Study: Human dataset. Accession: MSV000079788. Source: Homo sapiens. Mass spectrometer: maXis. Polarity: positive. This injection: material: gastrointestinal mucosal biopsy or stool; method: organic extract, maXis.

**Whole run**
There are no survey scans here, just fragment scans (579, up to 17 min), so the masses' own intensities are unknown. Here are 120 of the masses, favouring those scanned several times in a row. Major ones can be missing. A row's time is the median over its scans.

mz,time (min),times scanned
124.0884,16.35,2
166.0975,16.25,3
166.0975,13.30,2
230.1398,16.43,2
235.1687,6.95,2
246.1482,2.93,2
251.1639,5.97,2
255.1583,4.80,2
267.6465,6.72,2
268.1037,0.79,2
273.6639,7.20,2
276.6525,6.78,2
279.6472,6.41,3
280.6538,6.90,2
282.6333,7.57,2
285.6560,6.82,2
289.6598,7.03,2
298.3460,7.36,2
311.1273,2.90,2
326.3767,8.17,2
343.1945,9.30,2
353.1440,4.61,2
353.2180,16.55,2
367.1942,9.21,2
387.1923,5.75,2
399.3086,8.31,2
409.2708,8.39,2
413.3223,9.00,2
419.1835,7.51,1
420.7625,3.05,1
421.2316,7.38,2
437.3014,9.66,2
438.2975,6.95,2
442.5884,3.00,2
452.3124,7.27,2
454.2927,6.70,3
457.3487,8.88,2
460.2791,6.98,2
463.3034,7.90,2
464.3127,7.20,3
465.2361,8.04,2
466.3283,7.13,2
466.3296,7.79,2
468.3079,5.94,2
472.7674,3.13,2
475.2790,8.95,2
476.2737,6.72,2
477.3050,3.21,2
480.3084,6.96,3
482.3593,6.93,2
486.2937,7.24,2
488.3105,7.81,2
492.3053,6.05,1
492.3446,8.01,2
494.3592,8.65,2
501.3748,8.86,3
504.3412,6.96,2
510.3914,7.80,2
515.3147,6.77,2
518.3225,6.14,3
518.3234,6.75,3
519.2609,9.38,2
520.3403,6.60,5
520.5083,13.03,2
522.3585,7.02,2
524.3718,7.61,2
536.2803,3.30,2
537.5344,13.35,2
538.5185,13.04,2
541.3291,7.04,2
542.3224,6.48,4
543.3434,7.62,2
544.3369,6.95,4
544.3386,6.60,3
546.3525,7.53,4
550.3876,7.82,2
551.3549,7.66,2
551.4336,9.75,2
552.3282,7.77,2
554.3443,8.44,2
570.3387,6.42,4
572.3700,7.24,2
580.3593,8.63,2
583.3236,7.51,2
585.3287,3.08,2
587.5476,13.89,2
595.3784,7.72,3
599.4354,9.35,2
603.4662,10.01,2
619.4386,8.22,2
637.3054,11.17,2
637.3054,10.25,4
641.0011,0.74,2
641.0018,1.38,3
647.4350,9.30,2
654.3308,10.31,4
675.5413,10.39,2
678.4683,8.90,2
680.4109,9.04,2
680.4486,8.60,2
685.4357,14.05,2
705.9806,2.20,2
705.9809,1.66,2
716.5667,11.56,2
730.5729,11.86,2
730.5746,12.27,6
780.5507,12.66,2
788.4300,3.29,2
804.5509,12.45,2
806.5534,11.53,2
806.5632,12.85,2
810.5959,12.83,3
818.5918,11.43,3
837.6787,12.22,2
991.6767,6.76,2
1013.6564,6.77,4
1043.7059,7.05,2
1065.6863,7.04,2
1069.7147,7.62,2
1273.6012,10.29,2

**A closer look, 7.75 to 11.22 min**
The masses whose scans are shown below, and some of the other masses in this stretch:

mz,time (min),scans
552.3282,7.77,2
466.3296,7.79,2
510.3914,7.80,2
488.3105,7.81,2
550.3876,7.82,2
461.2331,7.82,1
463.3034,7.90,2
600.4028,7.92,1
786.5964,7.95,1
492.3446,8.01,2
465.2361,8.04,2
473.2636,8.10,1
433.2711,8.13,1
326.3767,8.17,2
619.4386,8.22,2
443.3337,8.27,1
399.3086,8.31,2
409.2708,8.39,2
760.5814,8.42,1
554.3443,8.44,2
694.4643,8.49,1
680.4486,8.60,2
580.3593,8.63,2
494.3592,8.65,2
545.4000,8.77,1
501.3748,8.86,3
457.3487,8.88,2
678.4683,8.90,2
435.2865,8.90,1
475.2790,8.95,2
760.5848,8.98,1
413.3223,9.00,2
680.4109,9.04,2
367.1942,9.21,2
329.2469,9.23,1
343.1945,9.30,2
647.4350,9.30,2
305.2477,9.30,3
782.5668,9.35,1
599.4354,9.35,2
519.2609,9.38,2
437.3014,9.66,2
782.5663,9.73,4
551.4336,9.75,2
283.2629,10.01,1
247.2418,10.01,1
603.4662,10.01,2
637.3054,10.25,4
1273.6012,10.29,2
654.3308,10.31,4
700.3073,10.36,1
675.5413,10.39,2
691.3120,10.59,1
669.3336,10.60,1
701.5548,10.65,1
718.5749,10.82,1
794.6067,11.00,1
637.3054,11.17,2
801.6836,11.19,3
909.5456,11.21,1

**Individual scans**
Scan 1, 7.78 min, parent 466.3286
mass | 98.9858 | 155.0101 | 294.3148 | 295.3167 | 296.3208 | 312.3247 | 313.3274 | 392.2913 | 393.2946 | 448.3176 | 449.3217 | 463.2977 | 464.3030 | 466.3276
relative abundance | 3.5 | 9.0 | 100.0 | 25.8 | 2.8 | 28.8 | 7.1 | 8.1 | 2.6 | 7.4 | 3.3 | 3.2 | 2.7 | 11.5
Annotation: Likely formula C23H48NO6P ([M+H]+, ion C23H49NO6P+). Confidence 0.98.
Peak assignments:
- 466.3276 = precursor
- 448.3176 = C23H47NO5P+ (H2O lost)
- 392.2913 = C20H43NO4P+ (C3H6O2 lost)
- 312.3247 = C20H42NO+
- 294.3148 = C20H40N+
- 155.0101 = C3H8O5P+
Chance of each structure for C23H48NO6P [M+H]+:
- 0.09 CCCCCCCCC=CCCCCCCCCNCCOP(=O)(O)OCC(O)CO (in silico)
- 0.91 none of these

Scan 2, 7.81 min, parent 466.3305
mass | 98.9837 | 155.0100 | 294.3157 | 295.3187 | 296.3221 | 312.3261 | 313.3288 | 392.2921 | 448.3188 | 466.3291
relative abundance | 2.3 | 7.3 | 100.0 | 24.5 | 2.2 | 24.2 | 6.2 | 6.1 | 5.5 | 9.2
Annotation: Likely formula C23H48NO6P ([M+H]+, ion C23H49NO6P+). Confidence 0.98.
Peak assignments:
- 466.3291 = precursor
- 448.3188 = C23H47NO5P+ (H2O lost)
- 392.2921 = C20H43NO4P+ (C3H6O2 lost)
- 312.3261 = C20H42NO+
- 294.3157 = C20H40N+
- 155.0100 = C3H8O5P+
Chance of each structure for C23H48NO6P [M+H]+:
- 0.09 CCCCCCCCC=CCCCCCCCCNCCOP(=O)(O)OCC(O)CO (in silico)
- 0.91 none of these

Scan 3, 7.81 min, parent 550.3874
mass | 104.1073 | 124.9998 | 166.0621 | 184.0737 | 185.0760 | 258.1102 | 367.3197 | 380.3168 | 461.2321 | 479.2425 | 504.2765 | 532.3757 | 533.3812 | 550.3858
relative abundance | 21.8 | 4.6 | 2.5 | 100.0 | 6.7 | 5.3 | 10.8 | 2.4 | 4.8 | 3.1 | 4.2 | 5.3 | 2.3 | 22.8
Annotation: Lipid: LPC 20:1 (C28H56NO7P, [M+H]+).
Peak assignments:
- 550.3858 = precursor
- 532.3757 = C28H55NO6P+ (H2O lost)
- 367.3197 = C23H43O3+
- 124.9998 = C2H6O4P+
- 104.1073 = C5H14NO+

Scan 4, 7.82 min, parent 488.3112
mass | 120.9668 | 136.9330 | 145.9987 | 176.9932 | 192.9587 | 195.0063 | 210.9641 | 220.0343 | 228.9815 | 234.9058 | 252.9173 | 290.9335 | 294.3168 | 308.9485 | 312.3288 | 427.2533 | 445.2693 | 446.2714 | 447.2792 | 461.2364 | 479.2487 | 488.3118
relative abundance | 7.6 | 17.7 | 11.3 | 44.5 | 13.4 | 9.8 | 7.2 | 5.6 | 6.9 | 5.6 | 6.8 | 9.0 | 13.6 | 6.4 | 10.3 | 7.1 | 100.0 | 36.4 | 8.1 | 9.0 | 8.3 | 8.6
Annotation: Elutes with scan 1, and together they fit one molecule, C23H48NO6P, as [M+H]+ there and [M+Na]+ here. Probably LPE O-18:1, C23H48NO6P, as [M+Na]+. Confidence 0.71.
Peak assignments:
- 488.3118 = precursor
- 445.2693 = C21H43NaO6P+ (C2H5N lost)
- 294.3168 = C20H40N+
- 220.0343 = C5H12NNaO5P+

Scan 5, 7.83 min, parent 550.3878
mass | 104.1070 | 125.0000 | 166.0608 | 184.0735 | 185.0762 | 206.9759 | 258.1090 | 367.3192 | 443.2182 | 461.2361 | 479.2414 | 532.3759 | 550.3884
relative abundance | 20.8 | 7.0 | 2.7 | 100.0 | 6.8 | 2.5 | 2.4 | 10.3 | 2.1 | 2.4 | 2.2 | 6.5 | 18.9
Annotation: Lipid: LPC 20:1 (C28H56NO7P, [M+H]+).
Peak assignments:
- 550.3884 = precursor
- 532.3759 = C28H55NO6P+ (H2O lost)
- 367.3192 = C23H43O3+
- 125.0000 = C2H6O4P+
- 104.1070 = C5H14NO+

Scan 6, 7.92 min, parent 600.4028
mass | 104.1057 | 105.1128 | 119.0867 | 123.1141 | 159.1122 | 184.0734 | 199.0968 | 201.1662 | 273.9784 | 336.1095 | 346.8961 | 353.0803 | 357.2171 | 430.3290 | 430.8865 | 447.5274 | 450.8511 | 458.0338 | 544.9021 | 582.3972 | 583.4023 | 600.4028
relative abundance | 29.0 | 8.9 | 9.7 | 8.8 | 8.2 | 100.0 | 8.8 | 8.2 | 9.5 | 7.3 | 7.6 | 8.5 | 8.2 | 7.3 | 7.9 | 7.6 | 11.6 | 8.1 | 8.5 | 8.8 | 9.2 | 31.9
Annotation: Lipid: LPC 24:4 (C32H58NO7P, [M+H]+). The chain is known only by its carbons and double bonds.
Peak assignments:
- 600.4028 = precursor
- 430.3290 = C27H44NO3+
- 357.2171 = C19H34O4P+
- 199.0968 = C10H15O4+
- 104.1057 = C5H14NO+

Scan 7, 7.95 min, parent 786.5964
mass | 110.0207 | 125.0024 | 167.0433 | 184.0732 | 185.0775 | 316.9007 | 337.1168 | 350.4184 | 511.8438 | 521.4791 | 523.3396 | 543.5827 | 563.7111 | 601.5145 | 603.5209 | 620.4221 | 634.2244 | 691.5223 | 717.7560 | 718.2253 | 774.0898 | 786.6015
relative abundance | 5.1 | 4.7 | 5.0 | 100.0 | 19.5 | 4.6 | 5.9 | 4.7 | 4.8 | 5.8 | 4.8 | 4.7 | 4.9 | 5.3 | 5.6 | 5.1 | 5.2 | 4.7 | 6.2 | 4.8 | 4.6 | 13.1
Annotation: phosphatidylcholine; PC 36:2; C44H84NO8P; [M+H]+. Only the total of carbons and double bonds is known.
Peak assignments:
- 786.6015 = precursor
- 691.5223 = C38H76O8P+ (C6H9N lost)
- 620.4221 = C32H63NO8P+
- 601.5145 = C39H69O4+
- 543.5827 = C39H75+
- 523.3396 = C26H52O8P+
- 337.1168 = C17H22O5P+

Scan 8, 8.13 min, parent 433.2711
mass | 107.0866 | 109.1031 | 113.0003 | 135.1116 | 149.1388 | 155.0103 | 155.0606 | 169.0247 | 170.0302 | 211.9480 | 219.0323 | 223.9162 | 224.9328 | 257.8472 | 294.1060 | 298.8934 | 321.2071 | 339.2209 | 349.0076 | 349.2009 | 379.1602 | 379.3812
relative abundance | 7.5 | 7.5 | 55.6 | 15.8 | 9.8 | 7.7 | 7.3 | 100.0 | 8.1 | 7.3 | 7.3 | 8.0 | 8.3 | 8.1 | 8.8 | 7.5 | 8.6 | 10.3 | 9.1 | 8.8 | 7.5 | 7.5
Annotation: Ion formula probably C22H42O6P+. Confidence 0.63.
Peak assignments:
- 169.0247 = C4H10O5P+
- 155.0103 = C3H8O5P+
- 113.0003 = CH6O4P+
- 107.0866 = C8H11+
Chance of each structure for C22H41O6P [M+H]+:
- 0.14 CCCCCCCCC=CCCCCCCCC(=O)OCC1COP(=O)(OC)O1
- 0.86 none of these

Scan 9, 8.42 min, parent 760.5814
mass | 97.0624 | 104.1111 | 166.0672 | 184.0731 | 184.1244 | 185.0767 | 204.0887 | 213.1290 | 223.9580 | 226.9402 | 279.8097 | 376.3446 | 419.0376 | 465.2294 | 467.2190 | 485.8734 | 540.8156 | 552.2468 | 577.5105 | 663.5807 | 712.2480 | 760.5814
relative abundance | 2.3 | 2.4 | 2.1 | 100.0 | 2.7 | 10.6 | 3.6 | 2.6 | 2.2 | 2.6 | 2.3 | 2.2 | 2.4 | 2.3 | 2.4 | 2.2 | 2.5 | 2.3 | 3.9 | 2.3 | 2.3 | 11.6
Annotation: [M+H]+ of PC 34:1, C42H82NO8P (rule-based lipid annotation). Only the total of carbons and double bonds is known.

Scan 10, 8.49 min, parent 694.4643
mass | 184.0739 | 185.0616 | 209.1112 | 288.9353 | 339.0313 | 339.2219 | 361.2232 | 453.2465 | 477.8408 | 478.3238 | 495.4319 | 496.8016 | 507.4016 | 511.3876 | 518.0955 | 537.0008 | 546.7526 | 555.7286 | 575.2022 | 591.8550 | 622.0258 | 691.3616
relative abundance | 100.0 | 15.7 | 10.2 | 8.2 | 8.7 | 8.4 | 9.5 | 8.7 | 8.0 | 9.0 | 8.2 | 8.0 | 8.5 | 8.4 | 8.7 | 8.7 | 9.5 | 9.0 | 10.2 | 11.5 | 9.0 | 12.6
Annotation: Tentatively the lipid PS 29:0 (C35H68NO10P, [M+H]+). Confidence 0.60.
Peak assignments:
- 511.3876 = C30H56O4P+
- 507.4016 = C31H55O5+
- 478.3238 = C24H49NO6P+

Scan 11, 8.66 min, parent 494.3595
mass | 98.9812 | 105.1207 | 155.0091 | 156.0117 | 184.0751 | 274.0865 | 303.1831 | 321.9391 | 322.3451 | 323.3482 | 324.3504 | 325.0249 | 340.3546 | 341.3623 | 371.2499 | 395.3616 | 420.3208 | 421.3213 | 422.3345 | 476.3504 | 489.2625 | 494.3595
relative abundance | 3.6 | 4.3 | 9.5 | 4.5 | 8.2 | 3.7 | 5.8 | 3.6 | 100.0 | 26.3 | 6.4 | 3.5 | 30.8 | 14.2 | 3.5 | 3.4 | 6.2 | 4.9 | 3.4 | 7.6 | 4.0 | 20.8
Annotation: [M+H]+ of LPE O-20:1, C25H52NO6P. Confidence 0.93.
Peak assignments:
- 494.3595 = precursor
- 476.3504 = C25H51NO5P+ (H2O lost)
- 420.3208 = C22H47NO4P+ (C3H6O2 lost)
- 340.3546 = C22H46NO+
- 322.3451 = C22H44N+
- 155.0091 = C3H8O5P+

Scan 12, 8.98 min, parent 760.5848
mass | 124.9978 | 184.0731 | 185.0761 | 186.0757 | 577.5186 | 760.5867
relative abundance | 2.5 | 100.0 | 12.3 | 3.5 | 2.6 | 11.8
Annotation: PC 34:1, C42H82NO8P, [M+H]+; phosphatidylcholine by its class-specific fragments.

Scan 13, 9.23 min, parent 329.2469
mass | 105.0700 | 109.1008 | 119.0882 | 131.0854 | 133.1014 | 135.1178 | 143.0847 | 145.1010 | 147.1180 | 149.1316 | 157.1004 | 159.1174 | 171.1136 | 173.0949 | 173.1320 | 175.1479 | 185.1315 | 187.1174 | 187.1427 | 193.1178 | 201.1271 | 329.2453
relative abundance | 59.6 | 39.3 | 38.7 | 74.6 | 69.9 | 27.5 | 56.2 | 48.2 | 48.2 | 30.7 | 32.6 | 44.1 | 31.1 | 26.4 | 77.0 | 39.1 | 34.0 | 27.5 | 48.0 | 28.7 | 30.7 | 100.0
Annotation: The ion is C22H33O2+. Confidence 1.00.
Peak assignments:
- 329.2453 = precursor
- 201.1271 = C14H17O+
- 185.1315 = C14H17+
- 175.1479 = C13H19+
- 173.1320 = C13H17+
- 173.0949 = C12H13O+
- 159.1174 = C12H15+
- 157.1004 = C12H13+
- 149.1316 = C11H17+
- 145.1010 = C11H13+
- 143.0847 = C11H11+
- 135.1178 = C10H15+
- 133.1014 = C10H13+
- 131.0854 = C10H11+
- 109.1008 = C8H13+
- 105.0700 = C8H9+

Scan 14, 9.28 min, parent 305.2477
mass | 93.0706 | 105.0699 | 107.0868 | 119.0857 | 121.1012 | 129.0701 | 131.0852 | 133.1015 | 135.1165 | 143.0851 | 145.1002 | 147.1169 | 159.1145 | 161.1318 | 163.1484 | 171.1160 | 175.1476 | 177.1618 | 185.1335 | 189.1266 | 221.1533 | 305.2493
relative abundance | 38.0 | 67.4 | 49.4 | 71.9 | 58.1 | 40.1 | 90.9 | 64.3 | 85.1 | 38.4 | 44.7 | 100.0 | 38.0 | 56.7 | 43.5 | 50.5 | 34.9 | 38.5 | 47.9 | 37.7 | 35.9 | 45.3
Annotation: The ion is C20H33O2+. Confidence 1.00.
Peak assignments:
- 305.2493 = precursor
- 221.1533 = C14H21O2+ (C6H12 lost)
- 189.1266 = C13H17O+
- 177.1618 = C13H21+
- 175.1476 = C13H19+
- 163.1484 = C12H19+
- 161.1318 = C12H17+
- 147.1169 = C11H15+
- 145.1002 = C11H13+
- 143.0851 = C11H11+
- 135.1165 = C10H15+
- 133.1015 = C10H13+
- 131.0852 = C10H11+
- 129.0701 = C10H9+
- 121.1012 = C9H13+
- 119.0857 = C9H11+
- 105.0699 = C8H9+
- 93.0706 = C7H9+

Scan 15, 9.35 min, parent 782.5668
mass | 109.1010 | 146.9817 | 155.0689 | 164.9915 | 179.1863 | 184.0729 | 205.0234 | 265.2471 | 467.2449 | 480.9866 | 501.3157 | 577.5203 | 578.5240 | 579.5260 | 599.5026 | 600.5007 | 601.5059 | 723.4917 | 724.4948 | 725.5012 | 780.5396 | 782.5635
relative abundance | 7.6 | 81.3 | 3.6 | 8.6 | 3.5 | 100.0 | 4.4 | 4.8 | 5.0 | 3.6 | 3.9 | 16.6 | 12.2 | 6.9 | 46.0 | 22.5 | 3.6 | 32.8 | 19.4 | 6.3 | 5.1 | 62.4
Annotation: The ion is C42H82NNaO8P+. Confidence 0.97.
Peak assignments:
- 782.5635 = precursor
- 725.5012 = C39H75NaO8P+ (C3H7N lost)
- 723.4917 = C39H73NaO8P+ (C3H9N lost)
- 205.0234 = C5H11NaO5P+
- 164.9915 = C2H7NaO5P+
- 146.9817 = C2H5NaO4P+
- 109.1010 = C8H13+

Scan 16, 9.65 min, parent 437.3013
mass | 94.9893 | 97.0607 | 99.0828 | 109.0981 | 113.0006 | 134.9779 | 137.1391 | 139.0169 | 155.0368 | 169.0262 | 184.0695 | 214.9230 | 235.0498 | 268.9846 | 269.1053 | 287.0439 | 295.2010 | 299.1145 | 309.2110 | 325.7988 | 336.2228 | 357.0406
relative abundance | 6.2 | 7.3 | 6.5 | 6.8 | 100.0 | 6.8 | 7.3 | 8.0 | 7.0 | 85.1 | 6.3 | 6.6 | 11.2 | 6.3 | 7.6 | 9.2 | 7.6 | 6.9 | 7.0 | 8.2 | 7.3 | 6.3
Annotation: Ion formula probably C22H46O6P+. Confidence 0.61.
Peak assignments:
- 295.2010 = C14H32O4P+
- 169.0262 = C4H10O5P+
- 113.0006 = CH6O4P+
- 94.9893 = CH4O3P+

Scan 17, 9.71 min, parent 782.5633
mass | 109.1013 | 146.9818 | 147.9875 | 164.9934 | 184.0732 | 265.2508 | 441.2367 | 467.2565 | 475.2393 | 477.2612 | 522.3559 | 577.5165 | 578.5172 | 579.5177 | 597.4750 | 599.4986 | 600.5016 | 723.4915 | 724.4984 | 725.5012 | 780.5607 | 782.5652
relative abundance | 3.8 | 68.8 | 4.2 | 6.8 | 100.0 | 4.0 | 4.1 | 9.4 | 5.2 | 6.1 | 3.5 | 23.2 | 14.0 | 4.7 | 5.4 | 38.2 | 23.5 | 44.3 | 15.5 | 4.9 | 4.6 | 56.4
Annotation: The ion is C42H82NNaO8P+. Confidence 1.00. Class: Glycerophospholipids.
Peak assignments:
- 723.4915 = C39H73NaO8P+ (C3H9N lost)
- 475.2393 = C21H41NaO8P+
- 441.2367 = C21H39NaO6P+
- 146.9818 = C2H5NaO4P+

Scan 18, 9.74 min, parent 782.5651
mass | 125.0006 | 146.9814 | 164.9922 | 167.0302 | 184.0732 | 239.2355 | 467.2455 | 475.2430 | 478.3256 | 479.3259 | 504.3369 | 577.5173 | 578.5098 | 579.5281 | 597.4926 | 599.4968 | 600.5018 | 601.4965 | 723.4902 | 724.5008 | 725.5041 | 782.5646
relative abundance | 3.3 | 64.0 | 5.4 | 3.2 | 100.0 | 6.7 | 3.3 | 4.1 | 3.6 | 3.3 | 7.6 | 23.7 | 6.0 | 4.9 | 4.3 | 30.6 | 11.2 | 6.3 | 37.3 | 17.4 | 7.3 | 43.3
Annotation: The ion is C42H82NNaO8P+. Confidence 1.00. Class: Glycerophospholipids.
Peak assignments:
- 782.5646 = precursor
- 723.4902 = C39H73NaO8P+ (C3H9N lost)
- 504.3369 = C24H52NNaO6P+
- 239.2355 = C16H31O+
- 164.9922 = C2H7NaO5P+
- 146.9814 = C2H5NaO4P+

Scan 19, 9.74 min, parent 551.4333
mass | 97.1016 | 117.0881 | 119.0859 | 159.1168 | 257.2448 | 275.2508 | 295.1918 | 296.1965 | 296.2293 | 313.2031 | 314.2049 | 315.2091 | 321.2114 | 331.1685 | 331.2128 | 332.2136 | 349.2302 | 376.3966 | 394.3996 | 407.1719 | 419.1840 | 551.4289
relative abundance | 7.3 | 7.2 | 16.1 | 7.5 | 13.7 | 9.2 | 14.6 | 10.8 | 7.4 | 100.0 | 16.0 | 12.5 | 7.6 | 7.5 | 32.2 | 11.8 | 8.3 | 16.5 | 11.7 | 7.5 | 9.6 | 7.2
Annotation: Low-mass fragments fit 159.1168 C12H15+, 119.0859 C9H11+, 97.1016 C7H13+.

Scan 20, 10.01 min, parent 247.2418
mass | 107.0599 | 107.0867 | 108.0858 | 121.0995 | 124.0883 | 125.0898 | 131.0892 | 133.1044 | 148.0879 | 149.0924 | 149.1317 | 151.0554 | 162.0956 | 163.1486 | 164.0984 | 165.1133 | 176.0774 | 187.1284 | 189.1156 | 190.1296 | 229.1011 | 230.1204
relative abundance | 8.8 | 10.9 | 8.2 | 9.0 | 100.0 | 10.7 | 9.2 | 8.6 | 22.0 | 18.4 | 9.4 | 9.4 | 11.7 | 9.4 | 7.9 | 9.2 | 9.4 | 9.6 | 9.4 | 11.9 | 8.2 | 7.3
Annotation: Low-mass fragments fit 163.1486 C12H19+.

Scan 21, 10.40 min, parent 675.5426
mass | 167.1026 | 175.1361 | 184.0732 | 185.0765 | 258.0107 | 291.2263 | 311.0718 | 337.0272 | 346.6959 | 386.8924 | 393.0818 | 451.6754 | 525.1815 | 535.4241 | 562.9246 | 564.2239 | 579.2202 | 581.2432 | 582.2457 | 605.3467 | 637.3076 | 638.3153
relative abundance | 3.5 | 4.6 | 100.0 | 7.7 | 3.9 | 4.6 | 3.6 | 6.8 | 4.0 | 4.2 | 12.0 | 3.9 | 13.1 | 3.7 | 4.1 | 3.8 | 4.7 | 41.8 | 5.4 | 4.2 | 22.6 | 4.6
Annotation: sphingomyelin; SM 32:1;O2; C37H75N2O6P; [M+H]+.

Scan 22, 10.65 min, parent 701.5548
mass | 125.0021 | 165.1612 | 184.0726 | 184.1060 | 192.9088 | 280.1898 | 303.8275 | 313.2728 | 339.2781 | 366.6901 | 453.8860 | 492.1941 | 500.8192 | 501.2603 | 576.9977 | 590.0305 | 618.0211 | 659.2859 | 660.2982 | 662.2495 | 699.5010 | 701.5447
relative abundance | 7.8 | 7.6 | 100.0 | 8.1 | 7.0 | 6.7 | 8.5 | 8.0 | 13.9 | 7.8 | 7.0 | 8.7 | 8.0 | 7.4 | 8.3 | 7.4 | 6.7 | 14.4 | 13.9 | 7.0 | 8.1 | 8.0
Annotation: Probably SM 34:2;O2, C39H77N2O6P, as [M+H]+. Confidence 0.74.
Peak assignments:
- 313.2728 = C19H37O3+
- 280.1898 = C16H26NO3+

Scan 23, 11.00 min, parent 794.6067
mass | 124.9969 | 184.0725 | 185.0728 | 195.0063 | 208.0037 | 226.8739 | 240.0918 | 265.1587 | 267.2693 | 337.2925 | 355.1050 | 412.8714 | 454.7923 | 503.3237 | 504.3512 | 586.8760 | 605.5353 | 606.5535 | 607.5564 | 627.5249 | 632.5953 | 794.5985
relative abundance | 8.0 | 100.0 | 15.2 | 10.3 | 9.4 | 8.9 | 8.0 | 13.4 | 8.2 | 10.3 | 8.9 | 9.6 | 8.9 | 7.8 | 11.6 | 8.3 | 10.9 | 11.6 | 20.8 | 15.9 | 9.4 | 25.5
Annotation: ether phosphatidylcholine; PC O-38:5; C46H84NO7P; [M+H]+.
Peak assignments:
- 794.5985 = precursor
- 632.5953 = C41H78NO3+
- 606.5535 = C35H77NO4P+
- 267.2693 = C18H35O+
- 265.1587 = C19H21O+

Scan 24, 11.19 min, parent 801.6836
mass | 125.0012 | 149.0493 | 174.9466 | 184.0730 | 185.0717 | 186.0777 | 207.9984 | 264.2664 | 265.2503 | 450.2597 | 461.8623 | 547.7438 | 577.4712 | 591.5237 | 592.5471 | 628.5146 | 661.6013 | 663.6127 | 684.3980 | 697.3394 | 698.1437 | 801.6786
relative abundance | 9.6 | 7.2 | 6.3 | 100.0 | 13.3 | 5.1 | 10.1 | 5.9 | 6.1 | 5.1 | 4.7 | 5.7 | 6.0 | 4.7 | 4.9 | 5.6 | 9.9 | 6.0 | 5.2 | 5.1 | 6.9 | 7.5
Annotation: Lipid: SM 41:1;O2 (C46H93N2O6P, [M+H]+). Only the total of carbons and double bonds is known.
Peak assignments:
- 801.6786 = precursor
- 591.5237 = C33H72N2O4P+
- 577.4712 = C31H66N2O5P+
- 265.2503 = C18H33O+
- 264.2664 = C18H34N+
- 207.9984 = C5H7NO6P+

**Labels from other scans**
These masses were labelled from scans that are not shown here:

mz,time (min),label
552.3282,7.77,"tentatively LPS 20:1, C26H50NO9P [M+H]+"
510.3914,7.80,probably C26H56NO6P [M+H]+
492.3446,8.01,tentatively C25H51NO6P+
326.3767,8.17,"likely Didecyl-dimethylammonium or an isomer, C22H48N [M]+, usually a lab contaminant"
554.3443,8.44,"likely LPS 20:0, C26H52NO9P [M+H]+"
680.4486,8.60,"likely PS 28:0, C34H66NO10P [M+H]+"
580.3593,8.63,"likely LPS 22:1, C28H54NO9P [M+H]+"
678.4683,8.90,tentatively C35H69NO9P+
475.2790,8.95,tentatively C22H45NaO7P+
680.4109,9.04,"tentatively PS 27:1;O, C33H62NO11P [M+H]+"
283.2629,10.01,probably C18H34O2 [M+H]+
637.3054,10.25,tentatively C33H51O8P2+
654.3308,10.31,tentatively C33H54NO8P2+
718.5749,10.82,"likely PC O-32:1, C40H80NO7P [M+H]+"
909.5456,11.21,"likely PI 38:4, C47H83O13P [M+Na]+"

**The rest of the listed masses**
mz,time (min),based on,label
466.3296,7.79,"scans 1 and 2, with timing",probably [M+H]+ of the molecule that gives 488.3105 (likely LPE O-18:1)
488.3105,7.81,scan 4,"likely LPE O-18:1, C23H48NO6P [M+Na]+"
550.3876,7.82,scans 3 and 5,"LPC 20:1, C28H56NO7P [M+H]+"
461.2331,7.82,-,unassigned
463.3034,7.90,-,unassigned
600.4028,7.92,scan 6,"LPC 24:4, C32H58NO7P [M+H]+"
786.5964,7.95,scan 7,"PC 36:2, C44H84NO8P [M+H]+"
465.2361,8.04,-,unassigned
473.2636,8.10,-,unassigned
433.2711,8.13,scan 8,tentatively C22H42O6P+
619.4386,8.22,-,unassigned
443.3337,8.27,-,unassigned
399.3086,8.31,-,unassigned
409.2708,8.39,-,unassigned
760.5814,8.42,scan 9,"PC 34:1, C42H82NO8P [M+H]+"
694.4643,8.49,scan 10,"tentatively PS 29:0, C35H68NO10P [M+H]+"
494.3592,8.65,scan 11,"LPE O-20:1, C25H52NO6P [M+H]+"
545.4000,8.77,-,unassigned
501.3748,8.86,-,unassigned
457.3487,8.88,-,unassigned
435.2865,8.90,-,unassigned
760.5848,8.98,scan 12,"PC 34:1, C42H82NO8P [M+H]+"
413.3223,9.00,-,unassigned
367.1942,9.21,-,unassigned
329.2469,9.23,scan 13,C22H33O2+
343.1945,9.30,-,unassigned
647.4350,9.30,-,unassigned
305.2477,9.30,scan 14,C20H33O2+
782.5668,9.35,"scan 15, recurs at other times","C42H82NNaO8P+ (perhaps background, or a peak's tail)"
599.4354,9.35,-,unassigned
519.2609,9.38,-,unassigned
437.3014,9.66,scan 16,tentatively C22H46O6P+
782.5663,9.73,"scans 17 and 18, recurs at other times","C42H82NNaO8P+ (perhaps background, or a peak's tail)"
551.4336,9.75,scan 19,unassigned
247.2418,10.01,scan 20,unassigned
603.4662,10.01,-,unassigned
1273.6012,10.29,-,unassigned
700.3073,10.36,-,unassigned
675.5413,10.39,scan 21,"SM 32:1;O2, C37H75N2O6P [M+H]+"
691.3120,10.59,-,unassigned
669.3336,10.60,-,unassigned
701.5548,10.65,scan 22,"likely SM 34:2;O2, C39H77N2O6P [M+H]+"
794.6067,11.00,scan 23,"PC O-38:5, C46H84NO7P [M+H]+"
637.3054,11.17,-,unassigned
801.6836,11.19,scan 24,"SM 41:1;O2, C46H93N2O6P [M+H]+"

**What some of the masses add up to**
- At 7.81 min, 2 masses probably come from one molecule, likely LPE O-18:1 (C23H48NO6P): 488.3105 [M+Na]+ and 466.3296 [M+H]+.